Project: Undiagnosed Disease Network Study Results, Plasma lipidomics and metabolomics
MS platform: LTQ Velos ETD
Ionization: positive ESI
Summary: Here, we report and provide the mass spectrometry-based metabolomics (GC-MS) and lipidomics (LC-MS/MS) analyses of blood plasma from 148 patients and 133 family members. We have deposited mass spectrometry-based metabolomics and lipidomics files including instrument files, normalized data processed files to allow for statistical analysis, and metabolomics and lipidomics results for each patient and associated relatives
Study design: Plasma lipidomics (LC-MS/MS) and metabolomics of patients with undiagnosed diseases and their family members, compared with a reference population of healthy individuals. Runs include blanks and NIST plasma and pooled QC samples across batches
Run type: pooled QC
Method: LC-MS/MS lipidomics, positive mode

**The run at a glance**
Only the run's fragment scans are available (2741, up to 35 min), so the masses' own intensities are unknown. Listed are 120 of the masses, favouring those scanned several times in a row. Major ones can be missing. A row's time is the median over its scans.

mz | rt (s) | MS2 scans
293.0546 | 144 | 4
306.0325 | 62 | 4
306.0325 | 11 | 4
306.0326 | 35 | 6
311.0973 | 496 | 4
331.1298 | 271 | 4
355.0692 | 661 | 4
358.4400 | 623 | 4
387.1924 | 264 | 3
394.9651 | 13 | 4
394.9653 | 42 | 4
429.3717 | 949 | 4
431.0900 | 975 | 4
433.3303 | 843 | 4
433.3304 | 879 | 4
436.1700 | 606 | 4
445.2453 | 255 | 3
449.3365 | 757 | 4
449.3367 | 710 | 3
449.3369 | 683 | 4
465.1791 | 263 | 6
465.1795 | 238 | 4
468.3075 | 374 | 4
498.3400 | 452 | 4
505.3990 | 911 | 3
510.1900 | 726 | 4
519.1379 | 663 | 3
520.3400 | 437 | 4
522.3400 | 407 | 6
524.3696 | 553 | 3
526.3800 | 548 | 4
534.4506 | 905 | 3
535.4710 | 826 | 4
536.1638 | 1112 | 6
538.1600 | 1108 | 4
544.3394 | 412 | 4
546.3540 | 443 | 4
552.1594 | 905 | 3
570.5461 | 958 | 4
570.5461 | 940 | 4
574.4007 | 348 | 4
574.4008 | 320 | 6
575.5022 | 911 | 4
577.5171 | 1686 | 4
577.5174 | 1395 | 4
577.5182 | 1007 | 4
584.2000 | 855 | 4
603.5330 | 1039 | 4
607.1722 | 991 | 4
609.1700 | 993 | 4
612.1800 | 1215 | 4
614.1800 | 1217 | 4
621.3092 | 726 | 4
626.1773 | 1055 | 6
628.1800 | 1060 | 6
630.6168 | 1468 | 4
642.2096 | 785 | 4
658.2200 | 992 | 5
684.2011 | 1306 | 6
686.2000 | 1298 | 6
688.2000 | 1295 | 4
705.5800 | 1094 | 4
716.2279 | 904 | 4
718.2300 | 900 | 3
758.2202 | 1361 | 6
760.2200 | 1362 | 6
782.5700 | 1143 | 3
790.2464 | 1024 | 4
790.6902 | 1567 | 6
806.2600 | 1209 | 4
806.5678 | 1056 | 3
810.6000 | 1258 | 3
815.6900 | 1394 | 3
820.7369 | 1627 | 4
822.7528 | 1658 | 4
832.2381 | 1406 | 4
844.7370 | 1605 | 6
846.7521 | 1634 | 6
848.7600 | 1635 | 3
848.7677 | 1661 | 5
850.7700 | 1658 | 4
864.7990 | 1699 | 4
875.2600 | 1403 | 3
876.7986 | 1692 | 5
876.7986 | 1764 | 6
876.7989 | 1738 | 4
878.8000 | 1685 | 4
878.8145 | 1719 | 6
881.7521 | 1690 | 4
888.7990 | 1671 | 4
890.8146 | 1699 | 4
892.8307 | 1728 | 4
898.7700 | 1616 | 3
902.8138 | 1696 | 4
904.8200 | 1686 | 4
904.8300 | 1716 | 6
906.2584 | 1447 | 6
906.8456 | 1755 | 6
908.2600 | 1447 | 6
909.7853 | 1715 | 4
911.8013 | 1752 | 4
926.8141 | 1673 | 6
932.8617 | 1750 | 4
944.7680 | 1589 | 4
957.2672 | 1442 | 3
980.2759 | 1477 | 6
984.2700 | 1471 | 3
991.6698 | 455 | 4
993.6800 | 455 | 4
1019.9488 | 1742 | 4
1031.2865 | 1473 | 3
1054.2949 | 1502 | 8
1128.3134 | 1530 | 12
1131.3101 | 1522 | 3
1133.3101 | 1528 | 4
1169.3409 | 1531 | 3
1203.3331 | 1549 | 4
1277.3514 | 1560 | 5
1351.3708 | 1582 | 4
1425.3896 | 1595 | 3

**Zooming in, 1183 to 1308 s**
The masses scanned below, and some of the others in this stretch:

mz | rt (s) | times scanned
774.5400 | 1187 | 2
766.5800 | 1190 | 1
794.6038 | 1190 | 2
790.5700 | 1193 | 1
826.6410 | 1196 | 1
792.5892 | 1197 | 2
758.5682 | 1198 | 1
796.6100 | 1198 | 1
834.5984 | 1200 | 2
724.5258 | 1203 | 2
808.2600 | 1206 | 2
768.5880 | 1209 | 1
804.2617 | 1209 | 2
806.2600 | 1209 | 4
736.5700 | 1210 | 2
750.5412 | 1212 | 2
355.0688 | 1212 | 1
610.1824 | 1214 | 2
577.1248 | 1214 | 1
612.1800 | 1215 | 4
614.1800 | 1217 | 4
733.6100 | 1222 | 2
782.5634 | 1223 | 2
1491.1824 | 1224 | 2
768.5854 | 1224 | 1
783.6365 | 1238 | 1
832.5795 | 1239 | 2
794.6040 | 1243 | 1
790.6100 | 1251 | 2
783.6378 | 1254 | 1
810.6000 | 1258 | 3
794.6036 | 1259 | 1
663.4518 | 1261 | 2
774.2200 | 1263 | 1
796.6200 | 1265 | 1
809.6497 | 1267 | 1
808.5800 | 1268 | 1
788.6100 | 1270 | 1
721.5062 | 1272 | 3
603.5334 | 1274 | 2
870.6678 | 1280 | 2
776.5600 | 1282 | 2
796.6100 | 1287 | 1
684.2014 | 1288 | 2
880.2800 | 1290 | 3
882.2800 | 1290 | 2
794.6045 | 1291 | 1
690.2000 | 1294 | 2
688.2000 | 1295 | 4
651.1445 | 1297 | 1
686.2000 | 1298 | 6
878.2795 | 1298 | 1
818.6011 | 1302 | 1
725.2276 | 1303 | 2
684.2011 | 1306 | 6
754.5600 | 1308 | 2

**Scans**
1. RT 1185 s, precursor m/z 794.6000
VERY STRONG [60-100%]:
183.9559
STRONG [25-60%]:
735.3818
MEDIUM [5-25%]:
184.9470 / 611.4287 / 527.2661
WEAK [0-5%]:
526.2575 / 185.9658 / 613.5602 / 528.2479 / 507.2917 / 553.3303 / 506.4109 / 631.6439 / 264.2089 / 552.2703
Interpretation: Tentative composition C46H85NO7P+. This scan alone may not settle the call. Estimated probability 0.67.
Fragment ions:
  611.4287 = C34H62NO6P+•

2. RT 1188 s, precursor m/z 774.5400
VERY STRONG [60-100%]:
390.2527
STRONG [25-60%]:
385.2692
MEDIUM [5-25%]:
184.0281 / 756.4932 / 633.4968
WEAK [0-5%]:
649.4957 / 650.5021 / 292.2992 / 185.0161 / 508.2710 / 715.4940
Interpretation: Tentative composition C45H77NO7P+. This scan alone may not settle the call. Estimated probability 0.77.
Fragment ions:
  184.0281 = C8H9O3P+•

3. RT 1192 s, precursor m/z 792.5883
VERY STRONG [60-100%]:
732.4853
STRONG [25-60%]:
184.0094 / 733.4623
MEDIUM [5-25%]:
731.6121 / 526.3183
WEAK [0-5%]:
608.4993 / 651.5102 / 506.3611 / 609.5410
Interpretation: Tentative composition C46H83NO7P+. Much of the strong signal is not assigned to this ion.

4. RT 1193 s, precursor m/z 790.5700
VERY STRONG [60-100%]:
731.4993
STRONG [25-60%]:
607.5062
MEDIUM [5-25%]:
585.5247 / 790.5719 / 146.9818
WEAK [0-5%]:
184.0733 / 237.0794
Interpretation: Ion C44H82NNaO7P+, likely [M+Na]+ of C44H82NO7P; structure open. Estimated probability 0.77. Class: Glycerophospholipids.
Fragment ions:
  790.5719 = C44H82NNaO7P+ (precursor)
  731.4993 = C41H73NaO7P+ (C3H9N lost)
  585.5247 = C39H69O3+
  146.9818 = C2H5NaO4P+

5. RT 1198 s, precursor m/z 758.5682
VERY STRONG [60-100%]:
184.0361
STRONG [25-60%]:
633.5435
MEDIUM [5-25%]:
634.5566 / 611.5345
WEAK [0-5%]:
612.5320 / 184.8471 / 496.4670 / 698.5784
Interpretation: A weak lead: PC 34:2, C42H80NO8P, [M+H]+. This scan alone may not settle the call. Estimated probability 0.65.
Fragment ions:
  633.5435 = C40H73O5+
  184.0361 = C4H11NO5P+

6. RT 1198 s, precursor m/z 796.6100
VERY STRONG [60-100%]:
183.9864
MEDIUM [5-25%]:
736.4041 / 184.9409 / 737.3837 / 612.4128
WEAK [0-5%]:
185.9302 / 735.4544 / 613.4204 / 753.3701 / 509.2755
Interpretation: Tentative composition C46H85NO7P+. The selected precursor is its M+2 isotope peak.

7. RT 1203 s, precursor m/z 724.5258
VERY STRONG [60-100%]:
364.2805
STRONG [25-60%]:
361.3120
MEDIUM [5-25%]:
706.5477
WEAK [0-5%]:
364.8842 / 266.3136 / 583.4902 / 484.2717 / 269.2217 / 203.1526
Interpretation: Tentative composition C41H75NO7P+. This scan alone may not settle the call.

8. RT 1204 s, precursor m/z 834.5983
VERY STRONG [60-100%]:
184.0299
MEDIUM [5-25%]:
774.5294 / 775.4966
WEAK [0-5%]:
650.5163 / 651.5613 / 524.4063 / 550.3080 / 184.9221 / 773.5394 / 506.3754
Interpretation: Tentative composition C48H85NO8P+. This scan alone may not settle the call. Estimated probability 0.72.

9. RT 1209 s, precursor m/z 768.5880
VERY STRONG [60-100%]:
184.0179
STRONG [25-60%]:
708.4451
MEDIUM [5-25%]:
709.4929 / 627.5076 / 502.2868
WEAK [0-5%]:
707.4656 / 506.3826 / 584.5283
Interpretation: Tentative composition C44H83NO7P+. This scan alone may not settle the call. Much of the strong signal is not assigned to this ion.

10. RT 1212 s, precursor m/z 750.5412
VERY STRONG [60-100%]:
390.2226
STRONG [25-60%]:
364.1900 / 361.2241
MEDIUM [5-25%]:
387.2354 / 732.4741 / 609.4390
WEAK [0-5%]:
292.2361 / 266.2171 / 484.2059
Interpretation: Tentative composition C43H77NO7P+. This scan alone may not settle the call.

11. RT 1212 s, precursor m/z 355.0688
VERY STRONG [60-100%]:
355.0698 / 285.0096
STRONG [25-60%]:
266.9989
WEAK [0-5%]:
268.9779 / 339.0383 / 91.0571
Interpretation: Likely siloxane background ion. Estimated probability 0.95.

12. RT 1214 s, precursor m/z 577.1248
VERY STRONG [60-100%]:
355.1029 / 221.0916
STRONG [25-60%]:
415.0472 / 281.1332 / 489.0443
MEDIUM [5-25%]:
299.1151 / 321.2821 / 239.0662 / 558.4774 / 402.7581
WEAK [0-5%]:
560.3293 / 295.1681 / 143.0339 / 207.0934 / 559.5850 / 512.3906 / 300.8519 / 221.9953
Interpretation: Likely siloxane background ion. This scan alone may not settle the call. Estimated probability 0.93.

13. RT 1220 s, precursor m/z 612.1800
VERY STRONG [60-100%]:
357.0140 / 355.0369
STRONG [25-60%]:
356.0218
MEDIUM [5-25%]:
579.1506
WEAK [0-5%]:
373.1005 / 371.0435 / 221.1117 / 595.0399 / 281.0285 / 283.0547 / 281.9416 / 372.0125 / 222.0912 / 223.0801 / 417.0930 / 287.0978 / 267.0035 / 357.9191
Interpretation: Likely siloxane background ion. This scan alone may not settle the call. Estimated probability 0.89.

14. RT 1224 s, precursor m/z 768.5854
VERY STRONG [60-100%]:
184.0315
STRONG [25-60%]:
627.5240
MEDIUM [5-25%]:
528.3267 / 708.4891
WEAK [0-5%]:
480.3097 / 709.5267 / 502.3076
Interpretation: Tentative composition C44H83NO7P+. This scan alone may not settle the call. Estimated probability 0.59.

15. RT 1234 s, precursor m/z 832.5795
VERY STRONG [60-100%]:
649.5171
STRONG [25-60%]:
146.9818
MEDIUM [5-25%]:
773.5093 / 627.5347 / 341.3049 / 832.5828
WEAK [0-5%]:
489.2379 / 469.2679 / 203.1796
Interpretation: A weak lead: PC 38:4, C46H84NO8P, [M+Na]+. Estimated probability 0.50.
Fragment ions:
  832.5828 = C46H84NNaO8P+ (precursor)
  773.5093 = C43H75NaO8P+ (C3H9N lost)
  627.5347 = C41H71O4+
  489.2379 = C25H39NaO6P+
  341.3049 = C21H41O3+
  146.9818 = C2H5NaO4P+

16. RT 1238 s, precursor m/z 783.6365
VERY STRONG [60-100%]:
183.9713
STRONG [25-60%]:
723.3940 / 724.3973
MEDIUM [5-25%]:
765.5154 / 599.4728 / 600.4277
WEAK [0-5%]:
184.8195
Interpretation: Tentative composition C45H88N2O6P+. This scan alone may not settle the call. Much of the strong signal is not assigned to this ion.

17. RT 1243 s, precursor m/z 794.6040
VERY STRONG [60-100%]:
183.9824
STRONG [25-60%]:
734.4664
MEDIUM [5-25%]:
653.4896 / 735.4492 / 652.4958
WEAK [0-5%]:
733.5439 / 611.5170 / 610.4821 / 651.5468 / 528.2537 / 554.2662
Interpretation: Tentative composition C46H85NO7P+. This scan alone may not settle the call. Much of the strong signal is not assigned to this ion.

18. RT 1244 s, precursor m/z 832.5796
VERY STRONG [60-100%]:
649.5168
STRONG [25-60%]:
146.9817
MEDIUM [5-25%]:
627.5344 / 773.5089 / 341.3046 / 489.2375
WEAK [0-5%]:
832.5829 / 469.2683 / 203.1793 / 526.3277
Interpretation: A weak lead: PC 38:4, C46H84NO8P, [M+Na]+. Estimated probability 0.50.
Fragment ions:
  832.5829 = C46H84NNaO8P+ (precursor)
  773.5089 = C43H75NaO8P+ (C3H9N lost)
  627.5344 = C41H71O4+
  489.2375 = C25H39NaO6P+
  341.3046 = C21H41O3+
  146.9817 = C2H5NaO4P+

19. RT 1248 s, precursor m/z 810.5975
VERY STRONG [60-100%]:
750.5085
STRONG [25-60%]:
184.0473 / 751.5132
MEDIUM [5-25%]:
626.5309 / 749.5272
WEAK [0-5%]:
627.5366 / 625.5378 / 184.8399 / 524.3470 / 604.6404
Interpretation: Tentative composition C46H85NO8P+. This scan alone may not settle the call. Much of the strong signal is not assigned to this ion.

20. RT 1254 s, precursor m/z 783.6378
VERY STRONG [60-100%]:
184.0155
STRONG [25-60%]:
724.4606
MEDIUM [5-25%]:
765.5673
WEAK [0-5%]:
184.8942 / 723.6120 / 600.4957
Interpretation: Ion C45H88N2O6P+, likely [M+H]+ of C45H87N2O6P; structure open. This scan alone may not settle the call. Estimated probability 0.75.
Fragment ions:
  184.0155 = C7H7NO3P+

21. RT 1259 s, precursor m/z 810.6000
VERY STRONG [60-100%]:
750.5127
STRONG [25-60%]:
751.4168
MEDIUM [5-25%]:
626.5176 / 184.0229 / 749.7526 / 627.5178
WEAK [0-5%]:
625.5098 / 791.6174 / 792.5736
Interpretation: Tentative composition C46H85NO8P+. This scan alone may not settle the call.

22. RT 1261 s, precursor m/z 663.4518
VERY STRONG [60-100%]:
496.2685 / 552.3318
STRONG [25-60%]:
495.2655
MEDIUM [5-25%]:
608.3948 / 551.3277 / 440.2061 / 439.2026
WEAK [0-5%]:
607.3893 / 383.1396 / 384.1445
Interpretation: [M+H]+ of C42H63O4P, probably Tris(2,4-di-tert-butylphenyl)phosphate, CC(C)(C)c1ccc(OP(=O)(Oc2ccc(C(C)(C)C)cc2C(C)(C)C)Oc2ccc(C(C)(C)C)cc2C(C)(C)C)c(C(C)(C)C)c1.

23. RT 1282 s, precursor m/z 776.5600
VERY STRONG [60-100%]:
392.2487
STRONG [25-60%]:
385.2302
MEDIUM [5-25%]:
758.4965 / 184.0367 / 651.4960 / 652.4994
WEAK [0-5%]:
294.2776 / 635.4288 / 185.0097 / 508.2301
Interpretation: The ion is C45H79NO7P+. Estimated probability 0.95. Class: Glycerophospholipids. This scan alone may not settle the call.
Fragment ions:
  184.0367 = C4H11NO5P+

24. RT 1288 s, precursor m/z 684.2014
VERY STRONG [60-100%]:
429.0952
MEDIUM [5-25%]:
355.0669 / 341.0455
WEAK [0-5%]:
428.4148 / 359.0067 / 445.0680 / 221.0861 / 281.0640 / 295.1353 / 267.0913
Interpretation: Likely siloxane background ion. This scan alone may not settle the call. Estimated probability 0.93.

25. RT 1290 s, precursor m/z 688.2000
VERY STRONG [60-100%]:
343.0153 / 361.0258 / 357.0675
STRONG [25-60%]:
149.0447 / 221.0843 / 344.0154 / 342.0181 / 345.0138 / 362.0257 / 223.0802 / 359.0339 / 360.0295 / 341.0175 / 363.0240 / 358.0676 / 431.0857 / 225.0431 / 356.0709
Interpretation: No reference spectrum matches. Formula: undetermined. By mass alone: 149.0447 C5H9O5+.

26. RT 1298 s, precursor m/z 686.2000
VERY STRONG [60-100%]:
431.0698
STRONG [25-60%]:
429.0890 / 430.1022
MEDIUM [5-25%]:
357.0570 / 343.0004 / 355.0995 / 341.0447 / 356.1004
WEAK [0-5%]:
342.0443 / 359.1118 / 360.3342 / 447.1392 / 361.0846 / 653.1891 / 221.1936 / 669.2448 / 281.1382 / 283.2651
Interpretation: Likely siloxane background ion. This scan alone may not settle the call. Estimated probability 0.93.

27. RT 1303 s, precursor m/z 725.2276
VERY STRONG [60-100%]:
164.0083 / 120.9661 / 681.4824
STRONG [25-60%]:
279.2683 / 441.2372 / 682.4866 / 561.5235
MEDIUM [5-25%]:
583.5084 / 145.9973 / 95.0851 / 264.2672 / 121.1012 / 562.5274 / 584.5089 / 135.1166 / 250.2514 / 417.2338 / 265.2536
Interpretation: Tentative composition C33H41O18+. This scan alone may not settle the call. Much of the strong signal is not assigned to this ion.

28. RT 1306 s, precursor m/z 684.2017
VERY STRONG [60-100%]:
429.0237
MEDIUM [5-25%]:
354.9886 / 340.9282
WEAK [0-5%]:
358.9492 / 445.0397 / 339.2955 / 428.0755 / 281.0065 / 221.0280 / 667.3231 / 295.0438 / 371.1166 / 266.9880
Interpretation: Likely siloxane background ion. This scan alone may not settle the call. Estimated probability 0.93.

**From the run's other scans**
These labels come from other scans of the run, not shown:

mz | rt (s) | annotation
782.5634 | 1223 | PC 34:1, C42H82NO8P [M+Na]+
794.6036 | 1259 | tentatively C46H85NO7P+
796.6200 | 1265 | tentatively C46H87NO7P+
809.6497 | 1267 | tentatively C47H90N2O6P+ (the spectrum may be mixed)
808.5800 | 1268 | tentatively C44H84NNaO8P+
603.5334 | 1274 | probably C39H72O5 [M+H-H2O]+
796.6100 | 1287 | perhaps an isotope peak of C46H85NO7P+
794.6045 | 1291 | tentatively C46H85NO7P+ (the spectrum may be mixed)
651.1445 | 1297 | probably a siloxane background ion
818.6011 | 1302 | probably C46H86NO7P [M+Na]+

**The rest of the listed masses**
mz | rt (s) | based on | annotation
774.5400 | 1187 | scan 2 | tentatively C45H77NO7P+
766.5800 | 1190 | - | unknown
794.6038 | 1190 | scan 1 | tentatively C46H85NO7P+
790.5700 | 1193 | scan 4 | probably C44H82NO7P [M+Na]+
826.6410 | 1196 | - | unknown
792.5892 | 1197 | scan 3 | tentatively C46H83NO7P+ (the spectrum may be mixed)
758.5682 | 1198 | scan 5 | tentatively PC 34:2, C42H80NO8P [M+H]+
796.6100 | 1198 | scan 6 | perhaps an isotope peak of C46H85NO7P+
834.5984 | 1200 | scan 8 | tentatively C48H85NO8P+
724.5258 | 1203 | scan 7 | tentatively C41H75NO7P+
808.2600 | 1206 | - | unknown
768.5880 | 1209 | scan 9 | tentatively C44H83NO7P+ (the spectrum may be mixed)
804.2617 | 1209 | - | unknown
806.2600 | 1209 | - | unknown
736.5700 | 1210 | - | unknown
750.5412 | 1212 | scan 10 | tentatively C43H77NO7P+
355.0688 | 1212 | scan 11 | probably a siloxane background ion
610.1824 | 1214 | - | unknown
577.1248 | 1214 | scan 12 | probably a siloxane background ion
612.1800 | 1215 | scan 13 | probably a siloxane background ion
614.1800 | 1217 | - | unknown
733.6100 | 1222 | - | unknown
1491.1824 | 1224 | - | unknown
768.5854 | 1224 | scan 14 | tentatively C44H83NO7P+
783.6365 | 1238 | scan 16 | tentatively C45H88N2O6P+ (the spectrum may be mixed)
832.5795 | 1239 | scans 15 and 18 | tentatively PC 38:4, C46H84NO8P [M+Na]+
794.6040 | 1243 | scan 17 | tentatively C46H85NO7P+ (the spectrum may be mixed)
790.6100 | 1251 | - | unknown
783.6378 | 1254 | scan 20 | probably C45H87N2O6P [M+H]+
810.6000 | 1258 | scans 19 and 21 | tentatively C46H85NO8P+ (the spectrum may be mixed)
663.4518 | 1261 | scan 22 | likely Tris(2,4-di-tert-butylphenyl)phosphate, C42H63O4P [M+H]+, usually a lab contaminant
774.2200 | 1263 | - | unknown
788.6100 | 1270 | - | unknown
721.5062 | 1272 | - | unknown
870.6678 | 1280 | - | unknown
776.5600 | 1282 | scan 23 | probably C45H79NO7P+
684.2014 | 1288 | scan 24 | probably a siloxane background ion
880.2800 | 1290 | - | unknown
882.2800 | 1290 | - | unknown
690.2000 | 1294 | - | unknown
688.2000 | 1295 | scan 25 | unknown
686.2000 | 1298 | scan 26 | probably a siloxane background ion
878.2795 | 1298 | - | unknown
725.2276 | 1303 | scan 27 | tentatively C33H41O18+ (the spectrum may be mixed)
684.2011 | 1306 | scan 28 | probably a siloxane background ion
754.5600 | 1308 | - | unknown